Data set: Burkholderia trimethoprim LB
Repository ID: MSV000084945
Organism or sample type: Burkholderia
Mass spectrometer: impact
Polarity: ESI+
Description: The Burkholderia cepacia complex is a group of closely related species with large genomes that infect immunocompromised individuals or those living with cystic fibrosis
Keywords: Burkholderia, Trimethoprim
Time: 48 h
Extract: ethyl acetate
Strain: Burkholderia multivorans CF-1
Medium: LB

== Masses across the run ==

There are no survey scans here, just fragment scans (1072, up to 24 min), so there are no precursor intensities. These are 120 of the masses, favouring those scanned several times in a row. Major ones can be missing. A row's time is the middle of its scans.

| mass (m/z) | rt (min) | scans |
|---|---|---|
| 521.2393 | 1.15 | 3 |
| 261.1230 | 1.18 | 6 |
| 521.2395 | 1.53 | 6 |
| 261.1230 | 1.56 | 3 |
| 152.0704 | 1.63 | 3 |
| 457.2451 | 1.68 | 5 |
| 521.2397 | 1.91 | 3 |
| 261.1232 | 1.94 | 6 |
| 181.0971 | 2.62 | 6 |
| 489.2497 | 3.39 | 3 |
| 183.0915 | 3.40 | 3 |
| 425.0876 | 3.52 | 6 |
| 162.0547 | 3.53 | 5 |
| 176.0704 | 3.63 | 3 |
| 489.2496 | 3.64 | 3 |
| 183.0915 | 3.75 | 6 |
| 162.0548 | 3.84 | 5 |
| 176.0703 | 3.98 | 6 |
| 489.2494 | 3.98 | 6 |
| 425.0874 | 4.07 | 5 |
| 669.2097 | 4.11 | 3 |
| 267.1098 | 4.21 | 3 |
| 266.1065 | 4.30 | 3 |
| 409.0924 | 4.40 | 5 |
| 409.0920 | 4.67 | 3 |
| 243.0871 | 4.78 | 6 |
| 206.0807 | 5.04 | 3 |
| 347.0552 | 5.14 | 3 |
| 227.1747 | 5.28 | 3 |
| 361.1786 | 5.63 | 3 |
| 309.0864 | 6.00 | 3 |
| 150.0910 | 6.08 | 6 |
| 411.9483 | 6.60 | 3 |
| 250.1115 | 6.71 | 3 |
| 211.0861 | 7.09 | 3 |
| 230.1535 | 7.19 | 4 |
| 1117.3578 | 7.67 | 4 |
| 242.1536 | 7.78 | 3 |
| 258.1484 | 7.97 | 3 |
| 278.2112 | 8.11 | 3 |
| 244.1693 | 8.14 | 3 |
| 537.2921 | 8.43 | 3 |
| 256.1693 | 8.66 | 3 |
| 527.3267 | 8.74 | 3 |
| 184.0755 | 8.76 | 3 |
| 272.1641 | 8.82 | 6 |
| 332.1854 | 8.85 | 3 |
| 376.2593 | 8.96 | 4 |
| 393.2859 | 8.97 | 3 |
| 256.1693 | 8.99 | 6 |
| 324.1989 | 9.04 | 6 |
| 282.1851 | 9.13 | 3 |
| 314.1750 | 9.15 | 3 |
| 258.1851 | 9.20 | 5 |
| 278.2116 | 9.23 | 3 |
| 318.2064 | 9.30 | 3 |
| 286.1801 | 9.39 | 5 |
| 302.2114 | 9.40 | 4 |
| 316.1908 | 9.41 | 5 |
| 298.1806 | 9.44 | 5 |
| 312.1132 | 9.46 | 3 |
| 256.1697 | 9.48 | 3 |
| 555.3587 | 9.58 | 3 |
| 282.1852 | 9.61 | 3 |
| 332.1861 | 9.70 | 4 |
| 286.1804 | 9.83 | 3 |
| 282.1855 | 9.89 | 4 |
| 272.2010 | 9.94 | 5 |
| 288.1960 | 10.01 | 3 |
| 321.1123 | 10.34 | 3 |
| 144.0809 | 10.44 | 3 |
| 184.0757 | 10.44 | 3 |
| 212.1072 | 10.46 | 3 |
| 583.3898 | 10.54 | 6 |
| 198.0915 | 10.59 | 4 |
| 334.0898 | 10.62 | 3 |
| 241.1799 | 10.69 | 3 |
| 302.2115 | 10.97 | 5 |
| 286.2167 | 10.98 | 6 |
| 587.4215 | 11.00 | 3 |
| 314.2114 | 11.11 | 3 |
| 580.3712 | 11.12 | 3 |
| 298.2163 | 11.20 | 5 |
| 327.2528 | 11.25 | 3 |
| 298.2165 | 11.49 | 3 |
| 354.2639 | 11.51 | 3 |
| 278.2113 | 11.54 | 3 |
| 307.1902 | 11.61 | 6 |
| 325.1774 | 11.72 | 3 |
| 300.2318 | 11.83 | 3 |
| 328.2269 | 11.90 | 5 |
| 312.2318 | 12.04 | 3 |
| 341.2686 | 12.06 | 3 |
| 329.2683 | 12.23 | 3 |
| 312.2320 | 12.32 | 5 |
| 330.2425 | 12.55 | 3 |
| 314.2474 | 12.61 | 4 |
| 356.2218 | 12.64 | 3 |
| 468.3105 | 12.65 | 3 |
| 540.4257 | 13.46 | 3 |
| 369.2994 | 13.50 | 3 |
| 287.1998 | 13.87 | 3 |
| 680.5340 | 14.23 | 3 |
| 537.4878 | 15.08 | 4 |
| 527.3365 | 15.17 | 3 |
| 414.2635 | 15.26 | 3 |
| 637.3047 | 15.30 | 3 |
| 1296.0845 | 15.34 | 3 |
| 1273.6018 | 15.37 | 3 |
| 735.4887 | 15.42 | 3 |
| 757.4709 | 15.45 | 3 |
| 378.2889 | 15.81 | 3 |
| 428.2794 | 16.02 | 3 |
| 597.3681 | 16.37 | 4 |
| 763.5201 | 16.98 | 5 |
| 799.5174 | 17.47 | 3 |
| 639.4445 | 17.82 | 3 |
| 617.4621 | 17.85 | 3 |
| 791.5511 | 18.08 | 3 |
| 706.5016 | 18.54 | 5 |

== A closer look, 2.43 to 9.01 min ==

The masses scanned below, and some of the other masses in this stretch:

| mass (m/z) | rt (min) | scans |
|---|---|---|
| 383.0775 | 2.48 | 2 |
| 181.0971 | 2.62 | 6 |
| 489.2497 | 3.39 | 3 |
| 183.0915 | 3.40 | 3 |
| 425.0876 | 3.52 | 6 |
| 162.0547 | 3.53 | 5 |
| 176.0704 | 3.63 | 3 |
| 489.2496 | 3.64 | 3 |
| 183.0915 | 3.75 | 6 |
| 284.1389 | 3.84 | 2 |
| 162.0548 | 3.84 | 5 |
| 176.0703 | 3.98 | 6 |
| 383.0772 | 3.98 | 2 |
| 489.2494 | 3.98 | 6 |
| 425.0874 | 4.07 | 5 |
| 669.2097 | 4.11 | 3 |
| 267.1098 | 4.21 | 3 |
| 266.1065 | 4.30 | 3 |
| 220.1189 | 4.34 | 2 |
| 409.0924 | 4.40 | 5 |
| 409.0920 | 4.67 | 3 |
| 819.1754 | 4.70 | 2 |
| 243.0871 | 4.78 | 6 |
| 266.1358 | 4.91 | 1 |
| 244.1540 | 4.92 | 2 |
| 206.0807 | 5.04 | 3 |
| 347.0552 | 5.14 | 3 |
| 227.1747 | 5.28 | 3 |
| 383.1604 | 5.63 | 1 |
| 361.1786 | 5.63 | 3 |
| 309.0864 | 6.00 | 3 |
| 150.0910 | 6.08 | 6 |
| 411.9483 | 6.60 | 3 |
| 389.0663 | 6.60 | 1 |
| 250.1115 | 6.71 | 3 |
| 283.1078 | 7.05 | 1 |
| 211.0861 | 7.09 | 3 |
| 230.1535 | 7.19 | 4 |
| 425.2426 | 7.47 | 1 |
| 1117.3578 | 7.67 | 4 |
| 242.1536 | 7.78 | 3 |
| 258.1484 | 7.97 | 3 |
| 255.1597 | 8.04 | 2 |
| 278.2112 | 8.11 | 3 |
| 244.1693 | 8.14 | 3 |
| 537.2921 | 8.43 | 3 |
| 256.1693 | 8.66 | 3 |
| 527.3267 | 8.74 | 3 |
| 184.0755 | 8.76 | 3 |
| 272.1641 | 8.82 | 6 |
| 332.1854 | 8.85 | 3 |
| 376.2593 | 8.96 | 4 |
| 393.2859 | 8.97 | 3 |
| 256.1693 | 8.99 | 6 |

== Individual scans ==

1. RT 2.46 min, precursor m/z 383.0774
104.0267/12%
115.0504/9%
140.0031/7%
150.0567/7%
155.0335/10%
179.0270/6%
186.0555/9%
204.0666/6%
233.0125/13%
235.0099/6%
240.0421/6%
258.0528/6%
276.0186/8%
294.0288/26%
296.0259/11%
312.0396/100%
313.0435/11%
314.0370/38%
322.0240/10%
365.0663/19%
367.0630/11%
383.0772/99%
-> Tentatively Bactobolin, CC(N)C(=O)NC1C2C(=C(O)CC(O)C2O)C(=O)OC1(C)C(Cl)Cl (C14H20Cl2N2O6, [M+H]+). Estimated probability 0.69. Likely class: Benzopyrans.
Structure candidates for C14H20Cl2N2O6 [M+H]+, most likely first:
- Bactobolin, CC(N)C(=O)NC1C2C(=C(O)CC(O)C2O)C(=O)OC1(C)C(Cl)Cl 0.69
- CC(N)C(=O)NC1C2C(=O)C(=O)C(O)C(O)C2COC1(C)C(Cl)Cl 0.03
- other 0.28
Fragment ions:
- 383.0772 C14H21Cl2N2O6+ (precursor)
- 365.0663 C14H19Cl2N2O5+
- 322.0240 C12H14Cl2NO5+
- 312.0396 C11H16Cl2NO5+
- 294.0288 C11H14Cl2NO4+
- 276.0186 C11H12Cl2NO3+
- 258.0528 C11H13ClNO4+
- 240.0421 C11H11ClNO3+
- 233.0125 C10H11Cl2O2+
- 186.0555 C11H8NO2+
- 155.0335 C7H7O4+
- 140.0031 C4H8Cl2N+
- 115.0504 C4H7N2O2+
- 104.0267 C4H7ClN+

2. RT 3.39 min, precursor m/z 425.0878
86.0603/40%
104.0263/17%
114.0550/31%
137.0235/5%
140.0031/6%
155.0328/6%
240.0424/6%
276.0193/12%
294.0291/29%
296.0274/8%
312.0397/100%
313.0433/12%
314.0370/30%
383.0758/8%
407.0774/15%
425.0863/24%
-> Tentatively CC(=O)NC(C)C(=O)NC1C2C(=C(O)CC(O)C2O)C(=O)OC1(C)C(Cl)Cl (C16H22Cl2N2O7, [M+H]+). Estimated probability 0.57.
Structure candidates for C16H22Cl2N2O7 [M+H]+, most likely first:
- CC(=O)NC(C)C(=O)NC1C2C(=C(O)CC(O)C2O)C(=O)OC1(C)C(Cl)Cl 0.57
- other 0.43
Fragment ions:
- 425.0863 C16H23Cl2N2O7+ (precursor)
- 407.0774 C16H21Cl2N2O6+
- 383.0758 C14H21Cl2N2O6+
- 312.0397 C11H16Cl2NO5+
- 294.0291 C11H14Cl2NO4+
- 276.0193 C11H12Cl2NO3+
- 240.0424 C11H11ClNO3+
- 155.0328 C7H7O4+
- 140.0031 C4H8Cl2N+
- 137.0235 C7H5O3+
- 114.0550 C5H8NO2+
- 104.0263 C4H7ClN+
- 86.0603 C4H8NO+

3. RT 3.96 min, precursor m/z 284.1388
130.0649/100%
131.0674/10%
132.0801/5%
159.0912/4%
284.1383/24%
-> Likely cyclo(L-Trp-L-Pro), O=C1NC(Cc2c[nH]c3ccccc23)C(=O)N2CCCC12 or a close isomer (C16H17N3O2, [M+H]+). Estimated probability 0.79.
Fragment ions:
- 284.1383 C16H18N3O2+ (precursor)
- 159.0912 C10H11N2+
- 132.0801 C9H10N+
- 130.0649 C9H8N+

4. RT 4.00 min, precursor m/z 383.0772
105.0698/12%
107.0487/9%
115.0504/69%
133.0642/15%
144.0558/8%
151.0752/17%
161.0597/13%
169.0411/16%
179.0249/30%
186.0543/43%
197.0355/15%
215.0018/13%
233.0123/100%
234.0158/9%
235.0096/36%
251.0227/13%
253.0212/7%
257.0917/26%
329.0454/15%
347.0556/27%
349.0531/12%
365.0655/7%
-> Likely metal adduct ion. Estimated probability 0.55.

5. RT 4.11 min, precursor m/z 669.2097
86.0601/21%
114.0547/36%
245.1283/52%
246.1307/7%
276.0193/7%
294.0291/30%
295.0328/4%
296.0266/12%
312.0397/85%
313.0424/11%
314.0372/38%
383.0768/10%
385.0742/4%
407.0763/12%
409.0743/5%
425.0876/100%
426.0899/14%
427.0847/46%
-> Low-mass fragments fit 114.0547 C5H8NO2+, 86.0601 C4H8NO+. No confident formula. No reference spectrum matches.

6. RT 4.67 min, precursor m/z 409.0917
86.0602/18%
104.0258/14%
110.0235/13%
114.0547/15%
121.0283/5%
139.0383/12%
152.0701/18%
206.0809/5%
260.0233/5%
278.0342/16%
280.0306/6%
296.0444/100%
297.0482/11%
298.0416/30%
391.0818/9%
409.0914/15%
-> Ion C16H23Cl2N2O6+, likely [M+H]+ of C16H22Cl2N2O6; structure open. Estimated probability 0.88.
Structure candidates for C16H22Cl2N2O6 [M+H]+, most likely first:
- CC(=O)NC(C)C(=O)NC1C2CC(O)CC(O)=C2C(=O)OC1(C)C(Cl)Cl (in silico) 0.18
- other 0.82
Fragment ions:
- 409.0914 C16H23Cl2N2O6+ (precursor)
- 391.0818 C16H21Cl2N2O5+
- 296.0444 C11H16Cl2NO4+
- 278.0342 C11H14Cl2NO3+
- 260.0233 C11H12Cl2NO2+
- 206.0809 C11H12NO3+
- 152.0701 C8H10NO2+
- 139.0383 C7H7O3+
- 121.0283 C7H5O2+
- 114.0547 C5H8NO2+
- 110.0235 C5H4NO2+
- 104.0258 C4H7ClN+
- 86.0602 C4H8NO+

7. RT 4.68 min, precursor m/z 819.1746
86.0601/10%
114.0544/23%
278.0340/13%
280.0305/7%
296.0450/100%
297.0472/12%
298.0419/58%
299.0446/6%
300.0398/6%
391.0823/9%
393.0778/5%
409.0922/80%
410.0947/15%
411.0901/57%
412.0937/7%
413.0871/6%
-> Low-mass fragments fit 114.0544 C5H8NO2+, 86.0601 C4H8NO+. No confident formula. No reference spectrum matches.

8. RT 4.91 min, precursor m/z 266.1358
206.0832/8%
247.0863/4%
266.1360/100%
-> The ion is C12H21NNaO4+. This ion alone may not settle the call.

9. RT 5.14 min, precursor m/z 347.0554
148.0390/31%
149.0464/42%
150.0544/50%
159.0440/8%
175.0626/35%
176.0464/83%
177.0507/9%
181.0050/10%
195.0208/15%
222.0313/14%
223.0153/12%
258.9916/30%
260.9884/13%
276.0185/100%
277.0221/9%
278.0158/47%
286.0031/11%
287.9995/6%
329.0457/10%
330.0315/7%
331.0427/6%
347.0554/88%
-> Ion C14H17Cl2N2O4+, likely [M+H]+ of C14H16Cl2N2O4; structure open. Estimated probability 0.78.
Structure candidates for C14H16Cl2N2O4 [M+H]+, most likely first:
- CC(N)C(=O)NC1c2cccc(O)c2C(=O)OC1(C)C(Cl)Cl 0.12
- other 0.88
Fragment ions:
- 347.0554 C14H17Cl2N2O4+ (precursor)
- 329.0457 C14H15Cl2N2O3+
- 286.0031 C12H10Cl2NO3+
- 276.0185 C11H12Cl2NO3+
- 258.9916 C11H9Cl2O3+
- 223.0153 C11H8ClO3+
- 222.0313 C11H9ClNO2+
- 195.0208 C10H8ClO2+
- 181.0050 C9H6ClO2+
- 176.0464 C7H11ClNO2+
- 175.0626 C7H12ClN2O+
- 159.0440 C10H7O2+
- 150.0544 C8H8NO2+
- 149.0464 C8H7NO2+•
- 148.0390 C8H6NO2+

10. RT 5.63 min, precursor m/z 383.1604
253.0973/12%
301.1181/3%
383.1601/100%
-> Ion C16H28N2NaO5S+, likely [M+Na]+ of C16H28N2O5S; structure open. Estimated probability 0.89. Likely class: Fatty Acyls. This ion alone may not settle the call.
Fragment ions:
- 383.1601 C16H28N2NaO5S+ (precursor)
- 301.1181 C11H22N2NaO4S+
- 253.0973 C10H18N2NaO2S+

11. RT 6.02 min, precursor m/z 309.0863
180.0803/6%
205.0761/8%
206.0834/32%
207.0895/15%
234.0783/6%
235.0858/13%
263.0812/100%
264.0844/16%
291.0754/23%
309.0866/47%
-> Likely Flazin, O=C(O)c1cc2c([nH]c3ccccc32)c(-c2ccc(CO)o2)n1 (C17H12N2O4, [M+H]+). Estimated probability 0.81.
Structure candidates for C17H12N2O4 [M+H]+, most likely first:
- Flazin, O=C(O)c1cc2c([nH]c3ccccc32)c(-c2ccc(CO)o2)n1 0.81
- other 0.19
Fragment ions:
- 309.0866 C17H13N2O4+ (precursor)
- 291.0754 C17H11N2O3+
- 263.0812 C16H11N2O2+
- 235.0858 C15H11N2O+
- 206.0834 C14H10N2+•
- 205.0761 C14H9N2+
- 180.0803 C13H10N+

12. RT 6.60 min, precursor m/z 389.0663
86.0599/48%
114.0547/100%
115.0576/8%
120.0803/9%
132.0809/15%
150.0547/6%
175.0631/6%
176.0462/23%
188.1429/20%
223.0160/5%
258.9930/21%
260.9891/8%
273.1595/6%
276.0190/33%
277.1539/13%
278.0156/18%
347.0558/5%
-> Ion C16H19Cl2N2O5+, likely [M+H]+ of C16H18Cl2N2O5; structure open. Estimated probability 0.78.
Fragment ions:
- 347.0558 C14H17Cl2N2O4+
- 276.0190 C11H12Cl2NO3+
- 258.9930 C11H9Cl2O3+
- 223.0160 C11H8ClO3+
- 188.1429 C13H18N+
- 176.0462 C7H11ClNO2+
- 175.0631 C7H12ClN2O+
- 150.0547 C8H8NO2+
- 132.0809 C9H10N+
- 120.0803 C8H10N+
- 114.0547 C5H8NO2+
- 86.0599 C4H8NO+

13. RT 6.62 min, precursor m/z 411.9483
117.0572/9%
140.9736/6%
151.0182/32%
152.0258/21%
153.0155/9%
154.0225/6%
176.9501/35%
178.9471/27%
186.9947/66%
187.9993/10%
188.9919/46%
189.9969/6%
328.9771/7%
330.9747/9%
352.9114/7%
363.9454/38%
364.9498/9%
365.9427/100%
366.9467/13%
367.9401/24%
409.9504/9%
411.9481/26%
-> Neutral losses: CH2O2 to 365.9427, CH4S to 363.9454. No confident formula. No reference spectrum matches.

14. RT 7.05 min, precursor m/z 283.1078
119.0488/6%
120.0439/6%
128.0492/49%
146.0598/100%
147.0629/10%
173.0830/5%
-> Ion C16H15N2O3+, likely [M+H]+ of C16H14N2O3; structure open. Estimated probability 0.87.
Fragment ions:
- 146.0598 C9H8NO+
- 128.0492 C9H6N+
- 120.0439 C7H6NO+
- 119.0488 C8H7O+

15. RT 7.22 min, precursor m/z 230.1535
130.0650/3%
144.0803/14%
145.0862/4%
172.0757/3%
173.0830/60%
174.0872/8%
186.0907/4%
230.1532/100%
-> Tentatively 3-Methyl-2-pentyl-1H-quinolin-4-one, CCCCCc1[nH]c2ccccc2c(=O)c1C (C15H19NO, [M+H]+). Estimated probability 0.62.
Structure candidates for C15H19NO [M+H]+, most likely first:
- 3-Methyl-2-pentyl-1H-quinolin-4-one, CCCCCc1[nH]c2ccccc2c(=O)c1C 0.62
- 1-Methyl-2-pentyl-4(1H)-quinolinone, CCCCCc1cc(=O)c2ccccc2n1C 0.04
- 2-methyl-3-pentyl-1H-quinolin-4-one, CCCCCc1c(C)[nH]c2ccccc2c1=O 0.04
- other 0.30
Fragment ions:
- 230.1532 C15H20NO+ (precursor)
- 186.0907 C12H12NO+
- 173.0830 C11H11NO+•
- 172.0757 C11H10NO+
- 144.0803 C10H10N+
- 130.0650 C9H8N+

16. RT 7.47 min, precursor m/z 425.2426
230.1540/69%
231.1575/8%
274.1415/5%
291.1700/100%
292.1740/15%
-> Tentative composition C25H33N2O4+. Estimated probability 0.60.
Fragment ions:
- 291.1700 C16H23N2O3+
- 230.1540 C15H20NO+

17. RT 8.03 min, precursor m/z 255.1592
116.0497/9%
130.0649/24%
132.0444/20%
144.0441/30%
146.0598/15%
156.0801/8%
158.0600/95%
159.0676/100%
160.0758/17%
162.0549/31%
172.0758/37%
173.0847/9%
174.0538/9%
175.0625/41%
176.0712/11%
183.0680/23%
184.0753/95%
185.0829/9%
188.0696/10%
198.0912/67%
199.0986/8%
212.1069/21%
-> Low-mass fragments fit 156.0801 C11H10N+, 130.0649 C9H8N+, 116.0497 C8H6N+. Commonly read as 130.0649 (indole methylene), though other structures fit. No confident formula. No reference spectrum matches.

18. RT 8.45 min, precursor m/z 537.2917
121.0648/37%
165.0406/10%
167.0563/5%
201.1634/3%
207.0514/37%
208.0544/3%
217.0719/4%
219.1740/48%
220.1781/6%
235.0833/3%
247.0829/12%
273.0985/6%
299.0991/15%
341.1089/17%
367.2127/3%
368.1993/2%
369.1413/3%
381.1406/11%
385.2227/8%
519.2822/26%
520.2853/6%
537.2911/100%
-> Ion C26H41N4O8+, likely [M+H]+ of C26H40N4O8; structure open. Estimated probability 0.72.
Fragment ions:
- 537.2911 C26H41N4O8+ (precursor)
- 519.2822 C26H39N4O7+
- 381.1406 C16H21N4O7+
- 367.2127 C20H31O6+
- 341.1089 C13H17N4O7+
- 299.0991 C11H15N4O6+
- 273.0985 C13H13N4O3+
- 247.0829 C11H11N4O3+
- 219.1740 C15H23O+
- 217.0719 C10H9N4O2+
- 207.0514 C8H7N4O3+
- 201.1634 C15H21+
- 167.0563 C6H7N4O2+
- 165.0406 C6H5N4O2+
- 121.0648 C8H9O+

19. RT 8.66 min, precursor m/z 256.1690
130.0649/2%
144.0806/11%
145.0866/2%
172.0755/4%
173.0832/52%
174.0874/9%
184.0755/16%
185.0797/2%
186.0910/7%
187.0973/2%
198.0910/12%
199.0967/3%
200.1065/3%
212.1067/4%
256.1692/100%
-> Tentative formulas, best first: C17H22NO+ 0.93. If right, neutral C17H21NO, [M+H]+. Assuming C17H22NO+: assigned ions: 212.1067 C14H14NO+, 200.1065 C13H14NO+, 198.0910 C13H12NO+, 186.0910 C12H12NO+, 184.0755 C12H10NO+, 172.0755 C11H10NO+, 144.0806 C10H10N+, 130.0649 C9H8N+. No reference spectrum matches.

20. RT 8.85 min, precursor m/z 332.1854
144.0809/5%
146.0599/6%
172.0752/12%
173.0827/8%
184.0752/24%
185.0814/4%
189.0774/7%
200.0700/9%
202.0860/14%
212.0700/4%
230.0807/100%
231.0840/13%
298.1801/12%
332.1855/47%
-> The ion is C19H26NO4+. Estimated probability 0.99.
Fragment ions:
- 332.1855 C19H26NO4+ (precursor)
- 230.0807 C13H12NO3+
- 202.0860 C12H12NO2+
- 200.0700 C12H10NO2+
- 184.0752 C12H10NO+
- 172.0752 C11H10NO+
- 146.0599 C9H8NO+
- 144.0809 C10H10N+

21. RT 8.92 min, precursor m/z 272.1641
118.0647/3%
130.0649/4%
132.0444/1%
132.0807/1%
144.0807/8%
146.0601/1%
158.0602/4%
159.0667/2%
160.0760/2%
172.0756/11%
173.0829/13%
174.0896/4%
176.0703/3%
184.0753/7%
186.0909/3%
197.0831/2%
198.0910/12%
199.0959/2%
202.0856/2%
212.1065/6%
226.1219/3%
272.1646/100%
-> C17H21NO2, seen as [M+H]+. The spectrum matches HMHQ-N-oxide:db, CCCCC=CCc1c(C)c(O)c2ccccc2[n+]1[O-] (MSI level 2).
Fragment ions:
- 272.1646 C17H22NO2+ (precursor)
- 226.1219 C15H16NO+
- 212.1065 C14H14NO+
- 202.0856 C12H12NO2+
- 198.0910 C13H12NO+
- 197.0831 C13H11NO+•
- 186.0909 C12H12NO+
- 184.0753 C12H10NO+
- 176.0703 C10H10NO2+ from *c1c(C)c(O)c2ccccc2[n+]1[O-]
- 173.0829 C11H11NO+•
- 172.0756 C11H10NO+
- 160.0760 C10H10NO+
- 158.0602 C10H8NO+
- 146.0601 C9H8NO+
- 144.0807 C10H10N+
- 132.0807 C9H10N+
- 132.0444 C8H6NO+
- 130.0649 C9H8N+
- 118.0647 C8H8N+

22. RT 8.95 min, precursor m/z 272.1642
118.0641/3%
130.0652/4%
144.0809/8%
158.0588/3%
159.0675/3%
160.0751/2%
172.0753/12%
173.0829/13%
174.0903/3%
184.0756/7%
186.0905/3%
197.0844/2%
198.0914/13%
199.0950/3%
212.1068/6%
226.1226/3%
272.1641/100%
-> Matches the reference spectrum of HMHQ-N-oxide:db. Formula C17H21NO2, ion [M+H]+, structure CCCCC=CCc1c(C)c(O)c2ccccc2[n+]1[O-].
Fragment ions:
- 272.1641 C17H22NO2+ (precursor)
- 226.1226 C15H16NO+
- 212.1068 C14H14NO+
- 198.0914 C13H12NO+
- 186.0905 C12H12NO+
- 184.0756 C12H10NO+
- 174.0903 C11H12NO+
- 173.0829 C11H11NO+•
- 172.0753 C11H10NO+
- 160.0751 C10H10NO+
- 159.0675 C10H9NO+•
- 144.0809 C10H10N+
- 130.0652 C9H8N+
- 118.0641 C8H8N+

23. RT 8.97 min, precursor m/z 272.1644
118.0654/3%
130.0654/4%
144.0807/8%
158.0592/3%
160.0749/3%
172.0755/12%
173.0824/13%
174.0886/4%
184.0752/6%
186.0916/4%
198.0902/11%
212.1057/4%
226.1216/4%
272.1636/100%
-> Level 2: HMHQ-N-oxide:db | C17H21NO2 | [M+H]+ | CCCCC=CCc1c(C)c(O)c2ccccc2[n+]1[O-].
Fragment ions:
- 272.1636 C17H22NO2+ (precursor)
- 226.1216 C15H16NO+
- 212.1057 C14H14NO+
- 198.0902 C13H12NO+
- 186.0916 C12H12NO+
- 184.0752 C12H10NO+
- 173.0824 C11H11NO+•
- 172.0755 C11H10NO+
- 160.0749 C10H10NO+
- 158.0592 C10H8NO+
- 144.0807 C10H10N+
- 130.0654 C9H8N+
- 118.0654 C8H8N+

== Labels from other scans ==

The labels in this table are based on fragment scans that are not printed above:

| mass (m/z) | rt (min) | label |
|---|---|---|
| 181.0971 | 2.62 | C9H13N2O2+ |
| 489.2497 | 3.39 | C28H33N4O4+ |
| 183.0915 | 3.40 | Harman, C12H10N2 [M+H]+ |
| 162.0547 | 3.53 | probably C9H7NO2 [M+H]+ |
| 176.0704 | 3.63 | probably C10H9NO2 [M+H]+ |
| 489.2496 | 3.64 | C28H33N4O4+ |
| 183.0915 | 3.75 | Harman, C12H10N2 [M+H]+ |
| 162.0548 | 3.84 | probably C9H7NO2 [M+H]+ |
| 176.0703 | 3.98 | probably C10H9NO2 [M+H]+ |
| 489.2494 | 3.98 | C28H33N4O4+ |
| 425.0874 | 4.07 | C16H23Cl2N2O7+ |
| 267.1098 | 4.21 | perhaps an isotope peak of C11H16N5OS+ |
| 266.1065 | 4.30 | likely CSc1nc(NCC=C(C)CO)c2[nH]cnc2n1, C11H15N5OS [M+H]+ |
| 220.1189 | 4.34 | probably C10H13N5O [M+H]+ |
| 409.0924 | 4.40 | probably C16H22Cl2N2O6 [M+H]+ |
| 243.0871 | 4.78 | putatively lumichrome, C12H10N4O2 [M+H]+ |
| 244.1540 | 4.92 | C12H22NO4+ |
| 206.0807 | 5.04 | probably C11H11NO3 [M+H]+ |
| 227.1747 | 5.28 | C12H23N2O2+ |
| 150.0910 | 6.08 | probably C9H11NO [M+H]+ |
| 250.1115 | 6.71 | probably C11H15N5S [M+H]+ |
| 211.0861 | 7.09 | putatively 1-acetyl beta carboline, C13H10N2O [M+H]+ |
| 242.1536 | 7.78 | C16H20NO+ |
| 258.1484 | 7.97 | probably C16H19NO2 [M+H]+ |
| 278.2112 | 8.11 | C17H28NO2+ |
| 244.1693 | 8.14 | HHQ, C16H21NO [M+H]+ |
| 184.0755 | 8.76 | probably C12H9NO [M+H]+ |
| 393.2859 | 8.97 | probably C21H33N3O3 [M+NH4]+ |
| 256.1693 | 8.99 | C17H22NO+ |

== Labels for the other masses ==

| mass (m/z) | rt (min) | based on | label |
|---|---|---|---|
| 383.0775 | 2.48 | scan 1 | tentatively Bactobolin, C14H20Cl2N2O6 [M+H]+ |
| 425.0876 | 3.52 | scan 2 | tentatively CC(=O)NC(C)C(=O)NC1C2C(=C(O)CC(O)C2O)C(=O)OC1(C)C(Cl)Cl, C16H22Cl2N2O7 [M+H]+ |
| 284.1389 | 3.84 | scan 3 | likely cyclo(L-Trp-L-Pro) or an isomer, C16H17N3O2 [M+H]+ |
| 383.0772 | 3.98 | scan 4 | probably a metal adduct ion |
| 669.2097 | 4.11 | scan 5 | unlabelled |
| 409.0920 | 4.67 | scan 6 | probably C16H22Cl2N2O6 [M+H]+ |
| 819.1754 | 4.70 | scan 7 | unlabelled |
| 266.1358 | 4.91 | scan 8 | probably C12H21NNaO4+ |
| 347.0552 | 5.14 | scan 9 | probably C14H16Cl2N2O4 [M+H]+ |
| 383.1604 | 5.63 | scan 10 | probably C16H28N2O5S [M+Na]+ |
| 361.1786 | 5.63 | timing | probably [M+H]+ of the molecule that gives 383.1604 (C16H28N2O5S) |
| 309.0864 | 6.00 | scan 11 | likely Flazin, C17H12N2O4 [M+H]+ |
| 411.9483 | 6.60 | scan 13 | unlabelled |
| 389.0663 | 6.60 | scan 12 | probably C16H18Cl2N2O5 [M+H]+ |
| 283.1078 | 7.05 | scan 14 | probably C16H14N2O3 [M+H]+ |
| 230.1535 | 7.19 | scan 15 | tentatively 3-Methyl-2-pentyl-1H-quinolin-4-one, C15H19NO [M+H]+ |
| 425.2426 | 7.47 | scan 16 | tentatively C25H33N2O4+ |
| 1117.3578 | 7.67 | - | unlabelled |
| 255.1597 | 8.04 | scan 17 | unlabelled |
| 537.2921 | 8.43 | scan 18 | probably C26H40N4O8 [M+H]+ |
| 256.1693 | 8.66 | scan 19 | unlabelled |
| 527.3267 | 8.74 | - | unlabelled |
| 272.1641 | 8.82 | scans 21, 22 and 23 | putatively HMHQ-N-oxide:db, C17H21NO2 [M+H]+ |
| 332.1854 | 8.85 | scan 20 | C19H26NO4+ |
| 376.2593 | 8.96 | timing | probably [M+H]+ of the molecule that gives 393.2859 (C21H33N3O3) |

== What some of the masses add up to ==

- At 5.63 min, 2 masses probably come from one molecule, C16H28N2O5S: 383.1604 [M+Na]+ and 361.1786 [M+H]+.
- At 8.97 min, 2 masses probably come from one molecule, C21H33N3O3: 393.2859 [M+NH4]+ and 376.2593 [M+H]+.